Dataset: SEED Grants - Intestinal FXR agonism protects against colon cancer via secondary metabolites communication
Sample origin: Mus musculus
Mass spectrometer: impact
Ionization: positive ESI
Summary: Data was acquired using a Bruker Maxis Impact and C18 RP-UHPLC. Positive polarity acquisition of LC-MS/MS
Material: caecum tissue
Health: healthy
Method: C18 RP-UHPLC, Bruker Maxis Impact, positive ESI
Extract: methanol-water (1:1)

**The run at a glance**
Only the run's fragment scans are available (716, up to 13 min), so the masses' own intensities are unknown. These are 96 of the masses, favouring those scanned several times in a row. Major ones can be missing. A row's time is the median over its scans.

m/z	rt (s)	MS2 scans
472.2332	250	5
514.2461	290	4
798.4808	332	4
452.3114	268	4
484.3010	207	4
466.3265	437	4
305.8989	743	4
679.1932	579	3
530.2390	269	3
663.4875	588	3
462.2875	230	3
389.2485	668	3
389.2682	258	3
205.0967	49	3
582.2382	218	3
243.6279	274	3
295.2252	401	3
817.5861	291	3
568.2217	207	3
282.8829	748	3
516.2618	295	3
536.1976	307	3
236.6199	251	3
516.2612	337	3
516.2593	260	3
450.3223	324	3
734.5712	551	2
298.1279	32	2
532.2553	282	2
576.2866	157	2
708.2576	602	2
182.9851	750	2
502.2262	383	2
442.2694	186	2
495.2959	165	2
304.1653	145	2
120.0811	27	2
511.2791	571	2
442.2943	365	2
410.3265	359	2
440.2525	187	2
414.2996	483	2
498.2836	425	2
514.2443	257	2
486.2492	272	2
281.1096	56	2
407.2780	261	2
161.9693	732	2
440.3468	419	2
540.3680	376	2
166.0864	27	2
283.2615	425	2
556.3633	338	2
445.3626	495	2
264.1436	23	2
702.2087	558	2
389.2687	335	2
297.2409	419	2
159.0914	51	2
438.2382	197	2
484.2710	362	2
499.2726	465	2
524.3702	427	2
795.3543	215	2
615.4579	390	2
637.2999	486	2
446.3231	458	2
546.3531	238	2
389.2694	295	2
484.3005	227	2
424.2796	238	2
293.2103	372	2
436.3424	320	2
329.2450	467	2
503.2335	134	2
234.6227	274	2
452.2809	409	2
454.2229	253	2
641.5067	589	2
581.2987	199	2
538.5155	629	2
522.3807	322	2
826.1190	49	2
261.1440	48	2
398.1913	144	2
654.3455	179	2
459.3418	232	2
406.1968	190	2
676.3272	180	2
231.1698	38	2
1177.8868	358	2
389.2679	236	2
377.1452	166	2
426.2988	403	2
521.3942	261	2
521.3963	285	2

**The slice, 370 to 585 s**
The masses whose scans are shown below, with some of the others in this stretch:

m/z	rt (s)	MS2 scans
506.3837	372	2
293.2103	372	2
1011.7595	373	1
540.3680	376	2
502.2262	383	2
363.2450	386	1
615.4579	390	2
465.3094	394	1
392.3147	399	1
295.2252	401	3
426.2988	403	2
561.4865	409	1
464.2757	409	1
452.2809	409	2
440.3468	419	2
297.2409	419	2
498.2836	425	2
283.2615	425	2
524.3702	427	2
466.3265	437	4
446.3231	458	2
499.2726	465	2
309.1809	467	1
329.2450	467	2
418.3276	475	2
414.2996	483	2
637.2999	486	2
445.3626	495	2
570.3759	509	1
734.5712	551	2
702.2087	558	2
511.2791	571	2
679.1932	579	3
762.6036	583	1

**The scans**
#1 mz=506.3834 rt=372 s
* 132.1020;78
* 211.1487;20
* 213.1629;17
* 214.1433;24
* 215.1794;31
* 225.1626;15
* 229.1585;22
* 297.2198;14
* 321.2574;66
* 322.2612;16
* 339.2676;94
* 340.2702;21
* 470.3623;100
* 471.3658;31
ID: Likely leucinodeoxycholic acid, CC(C)CC(NC(=O)CCC(C)C1CCC2C3CCC4CC(O)CCC4(C)C3CC(O)C12C)C(=O)O or a close isomer (C30H51NO5, [M+H]+). Class: Steroids and steroid derivatives.
Annotated peaks:
470.3623 C30H48NO3+ (2 H2O lost)
229.1585 C16H21O+
225.1626 C17H21+
215.1794 C16H23+
214.1433 C11H20NO3+
213.1629 C16H21+
211.1487 C16H19+
132.1020 C6H14NO2+

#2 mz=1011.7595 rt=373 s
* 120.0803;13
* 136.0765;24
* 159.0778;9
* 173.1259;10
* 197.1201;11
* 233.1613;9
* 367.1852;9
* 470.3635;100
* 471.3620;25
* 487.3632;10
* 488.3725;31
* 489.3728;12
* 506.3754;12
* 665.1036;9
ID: Comes out with scan 1, and the two masses fit one molecule, C30H51NO5, as [M+H]+ there and [2M+H]+ here. So this ion is probably C60H103N2O10+.
Annotated peaks:
506.3754 C37H48N+
488.3725 C30H50NO4+
470.3635 C30H48NO3+
367.1852 C18H27N2O6+
159.0778 C6H11N2O3+
136.0765 C8H10NO+
120.0803 C8H10N+

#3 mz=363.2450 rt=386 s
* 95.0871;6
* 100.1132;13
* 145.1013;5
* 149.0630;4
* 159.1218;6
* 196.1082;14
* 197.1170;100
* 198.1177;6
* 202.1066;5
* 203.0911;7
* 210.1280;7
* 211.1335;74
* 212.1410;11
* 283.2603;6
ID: Small ions: 100.1132 C6H14N+, 95.0871 C7H11+.

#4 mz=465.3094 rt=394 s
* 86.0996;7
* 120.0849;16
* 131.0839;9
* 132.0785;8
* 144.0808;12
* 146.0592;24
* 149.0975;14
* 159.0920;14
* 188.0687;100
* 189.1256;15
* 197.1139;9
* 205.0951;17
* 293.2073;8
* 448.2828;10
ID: C29H41N2O3+; most likely C29H40N2O3 as [M+H]+. No structure assigned. Class: Carboxylic acids and derivatives.
Annotated peaks:
448.2828 C29H38NO3+ (NH3 lost)
293.2073 C18H29O3+
205.0951 C11H13N2O2+
189.1256 C13H17O+
188.0687 C11H10NO2+
159.0920 C10H11N2+
149.0975 C10H13O+
146.0592 C9H8NO+
144.0808 C10H10N+
131.0839 C10H11+

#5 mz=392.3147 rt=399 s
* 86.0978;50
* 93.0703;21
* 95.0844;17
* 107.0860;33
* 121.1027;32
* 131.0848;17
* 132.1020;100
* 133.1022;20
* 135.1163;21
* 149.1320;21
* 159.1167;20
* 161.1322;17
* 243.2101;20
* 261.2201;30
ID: C24H42NO3+; most likely C24H41NO3 as [M+H]+. No structure assigned. Class: Carboxylic acids and derivatives.
Annotated peaks:
261.2201 C18H29O+
243.2101 C18H27+
161.1322 C12H17+
159.1167 C12H15+
149.1320 C11H17+
135.1163 C10H15+
133.1022 C10H13+
132.1020 C6H14NO2+
131.0848 C10H11+
121.1027 C9H13+
107.0860 C8H11+
95.0844 C7H11+
93.0703 C7H9+
86.0978 C5H12N+

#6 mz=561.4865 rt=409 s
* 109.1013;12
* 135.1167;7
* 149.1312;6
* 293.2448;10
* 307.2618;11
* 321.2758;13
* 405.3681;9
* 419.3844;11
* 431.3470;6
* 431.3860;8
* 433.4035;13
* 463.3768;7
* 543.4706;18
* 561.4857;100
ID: Tentative composition C36H65O4+.
Annotated peaks:
561.4857 C36H65O4+ precursor
543.4706 C36H63O3+ (H2O lost)
463.3768 C29H51O4+ (C7H14 lost)
433.4035 C29H53O2+
431.3860 C29H51O2+
431.3470 C28H47O3+
419.3844 C28H51O2+
405.3681 C27H49O2+
321.2758 C21H37O2+
307.2618 C20H35O2+
293.2448 C19H33O2+
149.1312 C11H17+
135.1167 C10H15+
109.1013 C8H13+

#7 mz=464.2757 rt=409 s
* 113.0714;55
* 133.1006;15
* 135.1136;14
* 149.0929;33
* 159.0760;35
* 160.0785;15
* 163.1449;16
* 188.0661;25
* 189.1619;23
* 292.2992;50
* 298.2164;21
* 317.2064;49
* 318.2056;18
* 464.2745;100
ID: C27H39NNaO4+; most likely C27H39NO4 as [M+Na]+. No structure assigned. Class: Carboxylic acids and derivatives. This ion alone may not settle the call.
Annotated peaks:
464.2745 C27H39NNaO4+ precursor
317.2064 C18H30NaO3+
188.0661 C9H11NNaO2+
159.0760 C9H12NaO+
149.0929 C8H14NaO+
133.1006 C10H13+

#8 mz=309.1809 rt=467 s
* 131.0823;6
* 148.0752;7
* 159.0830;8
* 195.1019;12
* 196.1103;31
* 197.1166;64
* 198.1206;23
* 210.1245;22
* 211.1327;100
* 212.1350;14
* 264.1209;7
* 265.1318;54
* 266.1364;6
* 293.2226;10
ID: Tentative formulas, best first: C16H25N2O4+, score 0.35.

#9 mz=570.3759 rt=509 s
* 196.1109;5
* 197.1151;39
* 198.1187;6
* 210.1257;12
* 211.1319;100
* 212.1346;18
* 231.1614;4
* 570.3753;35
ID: Tentative formulas, best first: C27H57NO9P+, score 0.38.

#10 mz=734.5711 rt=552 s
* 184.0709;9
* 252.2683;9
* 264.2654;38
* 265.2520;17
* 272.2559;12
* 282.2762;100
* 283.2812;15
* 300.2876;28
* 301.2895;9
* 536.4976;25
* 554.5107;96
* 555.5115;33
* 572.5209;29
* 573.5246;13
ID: C40H80NO10+; most likely C40H79NO10 as [M+H]+. No structure assigned. Class: Sphingolipids.
Annotated peaks:
572.5209 C34H70NO5+
554.5107 C34H68NO4+
536.4976 C34H66NO3+
300.2876 C18H38NO2+
282.2762 C18H36NO+
272.2559 C16H34NO2+
265.2520 C18H33O+
264.2654 C18H34N+
252.2683 C17H34N+

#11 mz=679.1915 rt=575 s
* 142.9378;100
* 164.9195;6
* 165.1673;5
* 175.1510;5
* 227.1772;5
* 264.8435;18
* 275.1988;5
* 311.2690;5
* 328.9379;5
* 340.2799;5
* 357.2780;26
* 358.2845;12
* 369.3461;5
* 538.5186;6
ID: Not annotated.

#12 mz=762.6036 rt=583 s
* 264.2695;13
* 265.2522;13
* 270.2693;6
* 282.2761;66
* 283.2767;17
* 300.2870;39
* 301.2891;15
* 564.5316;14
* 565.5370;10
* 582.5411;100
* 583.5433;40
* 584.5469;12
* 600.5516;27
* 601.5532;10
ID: C42H84NO10+; most likely C42H83NO10 as [M+H]+. No structure assigned. Class: Sphingolipids.
Annotated peaks:
600.5516 C36H74NO5+
582.5411 C36H72NO4+
565.5370 C40H69O+
564.5316 C36H70NO3+
300.2870 C18H38NO2+
282.2761 C18H36NO+
265.2522 C18H33O+
264.2695 C18H34N+

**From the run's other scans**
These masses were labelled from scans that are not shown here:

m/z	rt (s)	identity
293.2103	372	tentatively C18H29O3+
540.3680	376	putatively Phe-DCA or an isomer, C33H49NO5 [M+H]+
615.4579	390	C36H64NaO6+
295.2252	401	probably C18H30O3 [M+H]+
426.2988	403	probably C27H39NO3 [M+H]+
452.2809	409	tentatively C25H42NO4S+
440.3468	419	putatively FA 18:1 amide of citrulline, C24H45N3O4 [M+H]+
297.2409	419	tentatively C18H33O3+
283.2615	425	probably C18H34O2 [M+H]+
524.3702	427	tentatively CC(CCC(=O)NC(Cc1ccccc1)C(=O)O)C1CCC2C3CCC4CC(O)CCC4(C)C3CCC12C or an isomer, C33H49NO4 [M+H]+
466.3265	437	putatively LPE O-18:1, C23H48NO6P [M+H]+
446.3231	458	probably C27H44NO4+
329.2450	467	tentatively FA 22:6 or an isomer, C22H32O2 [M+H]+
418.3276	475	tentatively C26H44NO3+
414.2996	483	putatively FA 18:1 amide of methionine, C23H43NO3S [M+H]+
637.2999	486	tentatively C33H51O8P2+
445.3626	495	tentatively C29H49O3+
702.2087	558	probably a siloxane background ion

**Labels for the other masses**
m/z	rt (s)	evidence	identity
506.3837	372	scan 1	likely leucinodeoxycholic acid or an isomer, C30H51NO5 [M+H]+
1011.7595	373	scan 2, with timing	probably [2M+H]+ of the molecule that gives 506.3837 (likely leucinodeoxycholic acid or an isomer)
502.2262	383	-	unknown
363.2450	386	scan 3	unknown
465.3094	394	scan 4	probably C29H40N2O3 [M+H]+
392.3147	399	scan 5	probably C24H41NO3 [M+H]+
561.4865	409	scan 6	tentatively C36H65O4+
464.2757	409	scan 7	probably C27H39NO4 [M+Na]+
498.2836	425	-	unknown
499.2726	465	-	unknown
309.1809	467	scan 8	unknown
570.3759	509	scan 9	unknown
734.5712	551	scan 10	probably C40H79NO10 [M+H]+
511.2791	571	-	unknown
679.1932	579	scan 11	unknown
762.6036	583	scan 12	probably C42H83NO10 [M+H]+

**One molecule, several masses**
- At 372 s, 2 masses probably come from one molecule, likely leucinodeoxycholic acid or an isomer (C30H51NO5): 506.3837 [M+H]+ and 1011.7595 [2M+H]+.